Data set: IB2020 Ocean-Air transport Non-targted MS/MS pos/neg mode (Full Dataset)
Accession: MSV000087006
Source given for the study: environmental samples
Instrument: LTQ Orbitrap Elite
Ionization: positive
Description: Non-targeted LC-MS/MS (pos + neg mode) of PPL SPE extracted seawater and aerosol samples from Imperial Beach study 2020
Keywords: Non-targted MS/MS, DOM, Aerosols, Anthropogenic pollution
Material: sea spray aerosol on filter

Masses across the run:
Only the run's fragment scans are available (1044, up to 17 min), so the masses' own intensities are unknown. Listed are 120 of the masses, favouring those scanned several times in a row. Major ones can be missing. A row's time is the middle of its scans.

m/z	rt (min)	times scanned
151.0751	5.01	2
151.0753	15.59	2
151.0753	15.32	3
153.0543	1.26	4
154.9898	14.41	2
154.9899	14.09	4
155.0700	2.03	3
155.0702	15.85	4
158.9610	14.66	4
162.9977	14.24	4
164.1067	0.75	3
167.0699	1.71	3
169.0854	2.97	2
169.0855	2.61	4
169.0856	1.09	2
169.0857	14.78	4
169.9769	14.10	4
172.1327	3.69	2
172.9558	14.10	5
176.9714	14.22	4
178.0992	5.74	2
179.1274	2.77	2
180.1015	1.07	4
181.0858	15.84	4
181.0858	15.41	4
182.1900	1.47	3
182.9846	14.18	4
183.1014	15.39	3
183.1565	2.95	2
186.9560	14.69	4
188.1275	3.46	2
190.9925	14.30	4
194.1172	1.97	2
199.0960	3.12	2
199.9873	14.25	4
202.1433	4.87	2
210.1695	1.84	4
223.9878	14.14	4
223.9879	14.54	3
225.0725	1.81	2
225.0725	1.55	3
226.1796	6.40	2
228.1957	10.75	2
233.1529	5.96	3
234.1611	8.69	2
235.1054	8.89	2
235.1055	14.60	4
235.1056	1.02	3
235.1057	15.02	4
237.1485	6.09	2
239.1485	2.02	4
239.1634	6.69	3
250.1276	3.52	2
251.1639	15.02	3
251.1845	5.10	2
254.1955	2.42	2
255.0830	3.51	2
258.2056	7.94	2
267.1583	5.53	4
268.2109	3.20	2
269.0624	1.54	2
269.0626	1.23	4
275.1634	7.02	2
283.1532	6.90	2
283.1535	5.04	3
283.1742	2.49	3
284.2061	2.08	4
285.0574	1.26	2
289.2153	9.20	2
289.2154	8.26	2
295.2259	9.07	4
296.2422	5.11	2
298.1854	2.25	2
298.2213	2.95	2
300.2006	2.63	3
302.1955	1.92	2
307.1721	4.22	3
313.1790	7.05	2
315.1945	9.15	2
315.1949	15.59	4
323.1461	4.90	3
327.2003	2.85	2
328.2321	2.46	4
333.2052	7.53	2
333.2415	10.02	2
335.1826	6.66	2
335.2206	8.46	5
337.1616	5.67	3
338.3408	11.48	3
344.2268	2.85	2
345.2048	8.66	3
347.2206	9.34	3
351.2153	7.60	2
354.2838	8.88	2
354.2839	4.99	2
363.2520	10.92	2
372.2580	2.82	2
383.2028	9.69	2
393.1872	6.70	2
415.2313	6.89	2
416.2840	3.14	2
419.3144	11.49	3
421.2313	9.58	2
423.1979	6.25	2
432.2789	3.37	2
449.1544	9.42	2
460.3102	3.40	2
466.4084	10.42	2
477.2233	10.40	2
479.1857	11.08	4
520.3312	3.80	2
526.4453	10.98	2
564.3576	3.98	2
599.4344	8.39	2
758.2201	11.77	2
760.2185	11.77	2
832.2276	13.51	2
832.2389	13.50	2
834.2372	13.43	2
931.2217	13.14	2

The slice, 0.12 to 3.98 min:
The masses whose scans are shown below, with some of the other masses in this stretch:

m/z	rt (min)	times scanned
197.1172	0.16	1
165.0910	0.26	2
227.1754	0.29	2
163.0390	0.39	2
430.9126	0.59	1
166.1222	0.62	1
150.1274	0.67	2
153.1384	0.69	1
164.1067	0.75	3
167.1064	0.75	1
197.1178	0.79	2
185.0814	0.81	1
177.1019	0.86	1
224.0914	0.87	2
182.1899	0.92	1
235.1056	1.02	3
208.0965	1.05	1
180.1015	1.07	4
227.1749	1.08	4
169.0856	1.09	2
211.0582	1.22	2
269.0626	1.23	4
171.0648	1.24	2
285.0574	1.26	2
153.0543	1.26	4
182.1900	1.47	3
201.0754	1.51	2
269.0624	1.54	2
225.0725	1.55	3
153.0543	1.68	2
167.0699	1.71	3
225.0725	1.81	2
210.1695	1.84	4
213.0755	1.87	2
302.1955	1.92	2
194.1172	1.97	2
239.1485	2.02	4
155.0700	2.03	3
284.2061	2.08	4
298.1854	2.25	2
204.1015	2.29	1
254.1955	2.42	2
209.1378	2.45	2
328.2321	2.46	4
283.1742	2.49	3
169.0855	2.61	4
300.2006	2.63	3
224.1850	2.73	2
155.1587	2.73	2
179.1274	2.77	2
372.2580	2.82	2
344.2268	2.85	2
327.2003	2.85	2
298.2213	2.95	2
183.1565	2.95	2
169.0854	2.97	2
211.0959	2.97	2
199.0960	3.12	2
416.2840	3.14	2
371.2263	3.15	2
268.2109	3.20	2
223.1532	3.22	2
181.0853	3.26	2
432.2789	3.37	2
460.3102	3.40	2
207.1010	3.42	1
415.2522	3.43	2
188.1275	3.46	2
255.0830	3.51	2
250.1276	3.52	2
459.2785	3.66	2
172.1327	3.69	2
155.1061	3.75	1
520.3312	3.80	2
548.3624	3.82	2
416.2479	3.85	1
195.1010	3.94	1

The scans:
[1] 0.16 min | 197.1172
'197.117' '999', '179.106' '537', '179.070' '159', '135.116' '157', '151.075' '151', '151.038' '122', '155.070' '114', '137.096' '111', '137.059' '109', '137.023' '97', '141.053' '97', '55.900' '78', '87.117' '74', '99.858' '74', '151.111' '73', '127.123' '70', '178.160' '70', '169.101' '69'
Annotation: Precursor loses H2O to 179.106, C3H6 to 155.070, C2H6O to 151.075, C2H4O2 to 137.096. Ion formula probably C11H17O3+.
Candidates for C11H16O3 [M+H]+, with the chance of each:
  Loliolide, CC1(C)CC(O)CC2(C)OC(=O)C=C12, p=0.19
  none of these, p=0.81

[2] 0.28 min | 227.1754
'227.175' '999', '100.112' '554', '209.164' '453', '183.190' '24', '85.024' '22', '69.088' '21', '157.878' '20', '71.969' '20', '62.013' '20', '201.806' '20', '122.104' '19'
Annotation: Precursor loses H2O to 209.164. Ion C12H23N2O2+, likely [M+H]+ of C12H22N2O2; structure open. This scan alone may not settle the call.

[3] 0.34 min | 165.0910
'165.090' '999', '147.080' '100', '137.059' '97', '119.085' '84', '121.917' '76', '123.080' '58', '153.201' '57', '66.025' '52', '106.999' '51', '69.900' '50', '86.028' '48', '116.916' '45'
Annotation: Precursor loses H2O to 147.080, C2H4 to 137.059, C2H2O to 123.080, CH2O2 to 119.085. [M+H]+ of C10H12O2; best candidate, uncertain: Thymoquinone, CC1=CC(=O)C(C(C)C)=CC1=O.

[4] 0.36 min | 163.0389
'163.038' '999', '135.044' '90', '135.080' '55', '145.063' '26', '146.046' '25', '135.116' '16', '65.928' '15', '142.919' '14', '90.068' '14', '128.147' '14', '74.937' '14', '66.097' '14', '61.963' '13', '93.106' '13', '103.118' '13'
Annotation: Precursor loses CO to 135.044. Ion formula probably C9H7O3+. Possibly formed in the source.

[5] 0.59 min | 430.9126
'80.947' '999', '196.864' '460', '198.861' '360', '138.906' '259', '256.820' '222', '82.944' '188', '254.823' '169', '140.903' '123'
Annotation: Likely salt cluster ion.

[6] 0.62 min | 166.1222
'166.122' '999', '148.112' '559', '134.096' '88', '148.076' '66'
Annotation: Precursor loses H2O to 148.112, CH4O to 134.096. Composition C10H16NO+; not identified further. This scan alone may not settle the call.

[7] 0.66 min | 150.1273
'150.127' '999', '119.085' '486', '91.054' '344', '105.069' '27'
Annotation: Composition C10H16N+; not identified further. Class: Benzene and substituted derivatives.

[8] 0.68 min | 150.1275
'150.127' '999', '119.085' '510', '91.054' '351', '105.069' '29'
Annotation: Composition C10H16N+; not identified further. Class: Benzene and substituted derivatives.

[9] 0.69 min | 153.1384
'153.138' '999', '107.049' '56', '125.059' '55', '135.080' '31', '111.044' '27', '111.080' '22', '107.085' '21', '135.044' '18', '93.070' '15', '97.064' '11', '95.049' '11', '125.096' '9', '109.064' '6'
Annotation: Ion formula probably C9H17N2+. This spectrum alone may not be enough to confirm it.

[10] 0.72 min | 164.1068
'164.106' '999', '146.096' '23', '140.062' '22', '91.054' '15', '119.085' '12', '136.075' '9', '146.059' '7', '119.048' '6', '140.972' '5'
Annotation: Precursor loses H2O to 146.096, C2H4 to 136.075, CH3NO to 119.085, C2H7N to 119.048. [M+H]+ of C10H13NO; best candidate, uncertain: Methcathinone, CNC(C)C(=O)c1ccccc1.
Candidates for C10H13NO [M+H]+, with the chance of each:
  Methcathinone, CNC(C)C(=O)c1ccccc1, p=0.57
  none of these, p=0.43

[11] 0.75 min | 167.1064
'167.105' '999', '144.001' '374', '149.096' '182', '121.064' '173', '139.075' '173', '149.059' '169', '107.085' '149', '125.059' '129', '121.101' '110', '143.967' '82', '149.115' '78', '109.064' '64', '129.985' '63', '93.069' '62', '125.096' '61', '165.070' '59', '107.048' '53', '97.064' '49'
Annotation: Precursor loses H2O to 149.096, C2H4 to 139.075, C2H6O to 121.064, C2H4O2 to 107.085. Ion C10H15O2+, likely [M+H]+ of C10H14O2; structure open.
Candidates for C10H14O2 [M+H]+, with the chance of each:
  Camphorquinone, CC12CCC(C(=O)C1=O)C2(C)C, p=0.04
  Oxocamphor, CC1(C)C2CCC1(C=O)C(=O)C2, p=0.04
  C=C(C)C1CC(=O)C2(C)OC2C1, p=0.04
  6a-hydroxy-3,6-dimethyl-1,3,3a,4-tetrahydropentalen-2-one, CC1=CCC2C(C)C(=O)CC12O, p=0.03
  none of these, p=0.85

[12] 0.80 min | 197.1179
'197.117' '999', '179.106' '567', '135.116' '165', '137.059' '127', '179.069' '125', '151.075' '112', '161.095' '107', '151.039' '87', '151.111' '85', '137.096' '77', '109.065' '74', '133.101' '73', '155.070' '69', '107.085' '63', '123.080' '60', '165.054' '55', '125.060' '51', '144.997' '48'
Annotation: Precursor loses H2O to 179.106, CH2O2 to 151.111, C2H6O to 151.075, C2H4O2 to 137.096. Low-mass fragments fit 151.111 C10H15O+, 151.075 C9H11O2+, 137.096 C9H13O+, 135.116 C10H15+, 133.101 C10H13+. No formula scored well. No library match.

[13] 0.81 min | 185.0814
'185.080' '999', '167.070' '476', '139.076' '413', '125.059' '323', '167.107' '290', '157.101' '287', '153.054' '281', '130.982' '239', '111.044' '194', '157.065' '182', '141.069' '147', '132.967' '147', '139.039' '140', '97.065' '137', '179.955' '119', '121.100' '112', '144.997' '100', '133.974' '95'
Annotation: Precursor loses H2O to 167.070, CH2O2 to 139.076, C2H6O to 139.039, C2H4O2 to 125.059. Low-mass fragments fit 153.054 C8H9O3+, 141.069 C11H9+, 139.039 C7H7O3+, 125.059 C7H9O2+, 97.065 C6H9O+. No formula scored well. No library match.

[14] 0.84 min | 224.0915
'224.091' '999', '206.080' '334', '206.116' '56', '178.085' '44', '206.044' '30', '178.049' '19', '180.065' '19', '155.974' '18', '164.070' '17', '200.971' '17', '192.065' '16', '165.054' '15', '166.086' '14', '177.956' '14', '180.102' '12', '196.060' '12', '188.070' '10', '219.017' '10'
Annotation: Ion C11H14NO4+, likely [M+H]+ of C11H13NO4; structure open.

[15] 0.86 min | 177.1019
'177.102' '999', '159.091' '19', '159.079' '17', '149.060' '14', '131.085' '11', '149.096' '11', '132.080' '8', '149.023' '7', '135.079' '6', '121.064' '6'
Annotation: Precursor loses H2O to 159.091, CH3NO to 132.080. Ion formula probably C10H13N2O+.

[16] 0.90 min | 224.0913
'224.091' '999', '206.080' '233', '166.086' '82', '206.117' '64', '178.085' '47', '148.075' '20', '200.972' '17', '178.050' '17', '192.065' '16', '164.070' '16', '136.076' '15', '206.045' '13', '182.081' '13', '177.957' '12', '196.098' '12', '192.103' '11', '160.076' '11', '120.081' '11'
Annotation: Precursor loses H2O to 206.080, CH2O2 to 178.085. Ion C11H14NO4+, likely [M+H]+ of C11H13NO4; structure open.

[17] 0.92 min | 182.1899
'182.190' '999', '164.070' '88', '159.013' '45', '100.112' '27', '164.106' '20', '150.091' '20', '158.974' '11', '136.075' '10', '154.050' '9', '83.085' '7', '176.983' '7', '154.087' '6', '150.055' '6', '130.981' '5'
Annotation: Ion formula probably C12H24N+.

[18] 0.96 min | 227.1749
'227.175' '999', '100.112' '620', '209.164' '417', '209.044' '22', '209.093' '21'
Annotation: Precursor loses H2O to 209.164. [M+H]+ of C12H22N2O2; best candidate, uncertain: 1,8-diazacyclotetradecane-2,7-dione, O=C1CCCCC(=O)NCCCCCCN1.
Candidates for C12H22N2O2 [M+H]+, with the chance of each:
  1,8-diazacyclotetradecane-2,7-dione, O=C1CCCCC(=O)NCCCCCCN1, p=0.63
  none of these, p=0.37

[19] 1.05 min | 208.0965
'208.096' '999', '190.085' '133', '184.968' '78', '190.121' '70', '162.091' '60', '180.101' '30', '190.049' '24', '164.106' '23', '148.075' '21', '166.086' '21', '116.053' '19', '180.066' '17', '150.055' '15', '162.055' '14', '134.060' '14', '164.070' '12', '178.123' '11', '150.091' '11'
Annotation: Composition C11H14NO3+; not identified further.

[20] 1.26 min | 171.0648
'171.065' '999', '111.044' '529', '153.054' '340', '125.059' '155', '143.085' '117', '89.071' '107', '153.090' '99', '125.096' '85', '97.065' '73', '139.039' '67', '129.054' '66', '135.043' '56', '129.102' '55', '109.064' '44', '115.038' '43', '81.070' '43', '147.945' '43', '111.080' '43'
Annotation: Ion C8H11O4+; neutral C8H10O4, RDBE 4; structure open.

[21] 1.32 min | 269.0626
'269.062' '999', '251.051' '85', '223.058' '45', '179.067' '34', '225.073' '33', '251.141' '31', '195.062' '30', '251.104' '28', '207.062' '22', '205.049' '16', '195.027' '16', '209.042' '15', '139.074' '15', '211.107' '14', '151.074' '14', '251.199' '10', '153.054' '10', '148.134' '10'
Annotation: Ion C10H14NaO7+, likely [M+Na]+ of C10H14O7; structure open.

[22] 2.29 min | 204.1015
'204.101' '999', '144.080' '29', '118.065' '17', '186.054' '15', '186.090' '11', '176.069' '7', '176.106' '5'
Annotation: Precursor loses H2O to 186.090, CO to 176.106, C2H4O2 to 144.080. Ion C12H14NO2+, likely [M+H]+ of C12H13NO2; structure open.
Candidates for C12H13NO2 [M+H]+, with the chance of each:
  Indole-3-butyric acid, O=C(O)CCCc1c[nH]c2ccccc12, p=0.14
  3-(1H-indol-3-yl)butanoic acid, CC(CC(=O)O)c1c[nH]c2ccccc12, p=0.09
  none of these, p=0.77

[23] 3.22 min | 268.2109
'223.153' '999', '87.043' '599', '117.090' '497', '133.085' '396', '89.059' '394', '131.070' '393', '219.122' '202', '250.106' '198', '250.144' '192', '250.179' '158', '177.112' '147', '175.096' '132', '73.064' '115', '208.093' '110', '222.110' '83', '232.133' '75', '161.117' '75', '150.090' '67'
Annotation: Ion C12H30NO5+, likely [M+NH4]+ of C12H26O5; structure open. Class: Organooxygen compounds.
Candidates for C12H26O5 [M+NH4]+, with the chance of each:
  3,6,9,12,15-Pentaoxaheptadecane, CCOCCOCCOCCOCCOCC, p=0.10
  none of these, p=0.90

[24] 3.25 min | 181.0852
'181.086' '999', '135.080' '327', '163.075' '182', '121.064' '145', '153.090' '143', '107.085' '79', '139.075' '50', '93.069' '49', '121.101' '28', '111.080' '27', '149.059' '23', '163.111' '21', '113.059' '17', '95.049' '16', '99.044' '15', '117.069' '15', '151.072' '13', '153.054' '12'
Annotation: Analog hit: 3,4-dihydroxyphenylglycol | OCC(O)c1ccc(O)c(O)c1 | [M+H-H2O]+ | delta +28.0313 | +C2H4. 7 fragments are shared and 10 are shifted. That gives C10H13O3+. The link is tentative.

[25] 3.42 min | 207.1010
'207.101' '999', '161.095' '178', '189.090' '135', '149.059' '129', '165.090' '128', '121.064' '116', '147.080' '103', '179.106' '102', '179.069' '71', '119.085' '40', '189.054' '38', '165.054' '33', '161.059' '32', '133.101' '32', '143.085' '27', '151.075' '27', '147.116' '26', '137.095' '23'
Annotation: Composition C12H15O3+; not identified further.

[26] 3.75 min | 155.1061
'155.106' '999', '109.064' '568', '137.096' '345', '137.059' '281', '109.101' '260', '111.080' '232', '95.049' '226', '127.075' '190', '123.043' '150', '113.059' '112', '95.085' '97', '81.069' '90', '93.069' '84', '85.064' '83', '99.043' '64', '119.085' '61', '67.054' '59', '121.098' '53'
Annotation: Composition C9H15O2+; not identified further.

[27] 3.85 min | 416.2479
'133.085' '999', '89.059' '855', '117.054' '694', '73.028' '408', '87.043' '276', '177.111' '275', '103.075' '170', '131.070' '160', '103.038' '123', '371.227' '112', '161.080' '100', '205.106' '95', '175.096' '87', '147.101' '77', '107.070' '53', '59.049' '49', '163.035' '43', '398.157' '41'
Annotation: Ion C17H38NO10+, likely [M+NH4]+ of C17H34O10; structure open.
Candidates for C17H34O10 [M+NH4]+, with the chance of each:
  COC(=O)COCCOCCOCCOCCOCCOCCOCCO, p=0.21
  O=COCCOCCOCCOCCOCCOCCOCCOCCO (in silico), p=0.10
  O=C(O)CCOCCOCCOCCOCCOCCOCCOCCO, p=0.05
  none of these, p=0.64

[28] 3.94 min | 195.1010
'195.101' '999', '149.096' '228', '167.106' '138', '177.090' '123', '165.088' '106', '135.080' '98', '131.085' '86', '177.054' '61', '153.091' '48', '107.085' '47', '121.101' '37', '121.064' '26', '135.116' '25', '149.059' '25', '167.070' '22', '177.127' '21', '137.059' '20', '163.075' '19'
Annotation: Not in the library, but it fragments like Terrecyclic Acid (C=C1C(=O)CC2C3CCC(C(=O)O)C12CC3(C)C) offset by -54.0470 = -C4H6. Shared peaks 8, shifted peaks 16. Ion C11H15O3+, neutral C11H14O3. Treat the relationship as a lead only.

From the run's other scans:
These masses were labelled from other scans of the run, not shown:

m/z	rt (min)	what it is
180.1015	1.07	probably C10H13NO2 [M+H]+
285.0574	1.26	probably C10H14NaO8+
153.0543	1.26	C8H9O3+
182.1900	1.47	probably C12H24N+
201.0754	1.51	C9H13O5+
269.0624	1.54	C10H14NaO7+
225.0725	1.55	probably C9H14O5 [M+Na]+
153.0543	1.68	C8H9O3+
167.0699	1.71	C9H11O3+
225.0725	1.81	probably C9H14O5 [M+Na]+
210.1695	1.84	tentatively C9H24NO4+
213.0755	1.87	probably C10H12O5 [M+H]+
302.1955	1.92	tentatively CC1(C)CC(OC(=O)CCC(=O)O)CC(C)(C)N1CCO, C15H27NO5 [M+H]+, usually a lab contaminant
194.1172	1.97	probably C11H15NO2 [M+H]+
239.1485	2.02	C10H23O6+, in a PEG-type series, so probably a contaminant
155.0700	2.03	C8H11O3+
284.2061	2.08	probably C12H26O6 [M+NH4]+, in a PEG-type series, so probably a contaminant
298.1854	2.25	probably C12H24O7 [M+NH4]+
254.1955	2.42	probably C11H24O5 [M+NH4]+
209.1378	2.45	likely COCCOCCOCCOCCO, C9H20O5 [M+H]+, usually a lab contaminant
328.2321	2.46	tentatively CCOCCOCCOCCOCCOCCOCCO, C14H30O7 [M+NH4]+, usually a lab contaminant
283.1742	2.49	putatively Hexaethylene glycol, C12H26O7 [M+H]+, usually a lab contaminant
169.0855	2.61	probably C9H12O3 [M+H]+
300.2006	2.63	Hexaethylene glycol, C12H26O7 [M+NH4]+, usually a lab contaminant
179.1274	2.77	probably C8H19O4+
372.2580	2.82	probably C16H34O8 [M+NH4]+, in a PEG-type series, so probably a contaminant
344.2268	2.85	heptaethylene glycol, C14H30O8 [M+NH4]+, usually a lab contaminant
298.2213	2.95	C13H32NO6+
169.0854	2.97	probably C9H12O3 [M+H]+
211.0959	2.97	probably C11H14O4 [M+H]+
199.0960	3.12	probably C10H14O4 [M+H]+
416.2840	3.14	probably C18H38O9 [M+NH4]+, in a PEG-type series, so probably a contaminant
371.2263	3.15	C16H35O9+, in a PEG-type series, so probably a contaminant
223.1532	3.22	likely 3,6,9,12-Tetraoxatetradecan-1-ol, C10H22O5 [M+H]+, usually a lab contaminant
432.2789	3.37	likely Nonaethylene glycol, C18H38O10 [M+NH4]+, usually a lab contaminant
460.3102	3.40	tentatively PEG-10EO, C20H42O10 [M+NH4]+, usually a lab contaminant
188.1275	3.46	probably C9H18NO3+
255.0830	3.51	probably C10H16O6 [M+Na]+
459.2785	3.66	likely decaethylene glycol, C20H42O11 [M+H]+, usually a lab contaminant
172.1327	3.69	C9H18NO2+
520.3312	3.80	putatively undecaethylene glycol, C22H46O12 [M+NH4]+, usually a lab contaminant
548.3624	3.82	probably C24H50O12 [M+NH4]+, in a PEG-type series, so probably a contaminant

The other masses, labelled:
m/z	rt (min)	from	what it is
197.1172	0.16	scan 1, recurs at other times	tentatively C11H17O3+ (perhaps background, or a peak's tail)
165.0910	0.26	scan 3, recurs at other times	tentatively Thymoquinone, C10H12O2 [M+H]+ (perhaps background, or a peak's tail)
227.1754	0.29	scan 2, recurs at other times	probably C12H22N2O2 [M+H]+ (perhaps background, or a peak's tail)
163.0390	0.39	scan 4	tentatively C9H7O3+
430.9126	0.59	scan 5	probably a salt cluster ion
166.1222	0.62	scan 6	probably C10H16NO+
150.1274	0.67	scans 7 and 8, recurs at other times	C10H16N+ (perhaps background, or a peak's tail)
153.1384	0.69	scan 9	tentatively C9H17N2+
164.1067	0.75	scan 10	tentatively Methcathinone, C10H13NO [M+H]+
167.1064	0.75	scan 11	probably C10H14O2 [M+H]+
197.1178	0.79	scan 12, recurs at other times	not assigned (perhaps background, or a peak's tail)
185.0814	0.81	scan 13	not assigned
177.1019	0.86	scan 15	tentatively C10H13N2O+
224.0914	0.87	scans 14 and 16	probably C11H13NO4 [M+H]+
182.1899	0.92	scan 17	tentatively C12H24N+
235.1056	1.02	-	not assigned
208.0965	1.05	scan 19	C11H14NO3+
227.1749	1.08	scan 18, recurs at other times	tentatively 1,8-diazacyclotetradecane-2,7-dione, C12H22N2O2 [M+H]+, usually a lab contaminant (perhaps background, or a peak's tail)
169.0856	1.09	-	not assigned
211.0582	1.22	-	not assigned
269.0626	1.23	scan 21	probably C10H14O7 [M+Na]+
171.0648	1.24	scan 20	C8H11O4+
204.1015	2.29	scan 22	probably C12H13NO2 [M+H]+
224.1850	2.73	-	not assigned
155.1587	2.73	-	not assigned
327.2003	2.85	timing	probably [M+H]+ of the molecule that gives 344.2268 (heptaethylene glycol), usually a lab contaminant
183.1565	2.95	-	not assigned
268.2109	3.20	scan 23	probably C12H26O5 [M+NH4]+
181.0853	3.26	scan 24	C10H13O3+
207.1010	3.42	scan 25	C12H15O3+
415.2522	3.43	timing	probably [M+H]+ of the molecule that gives 432.2789 (likely Nonaethylene glycol), usually a lab contaminant
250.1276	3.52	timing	probably [M+NH4]+ of the molecule that gives 255.0830 (C10H16O6)
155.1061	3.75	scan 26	C9H15O2+
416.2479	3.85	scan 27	probably C17H34O10 [M+NH4]+
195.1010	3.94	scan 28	C11H15O3+

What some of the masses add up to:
- At 2.85 min, 2 masses probably come from one molecule, heptaethylene glycol (C14H30O8), usually a lab contaminant: 344.2268 [M+NH4]+ and 327.2003 [M+H]+.
- At 3.37 min, 2 masses probably come from one molecule, likely Nonaethylene glycol (C18H38O10), usually a lab contaminant: 432.2789 [M+NH4]+ and 415.2522 [M+H]+.
- At 3.51 min, 2 masses probably come from one molecule, C10H16O6: 255.0830 [M+Na]+ and 250.1276 [M+NH4]+.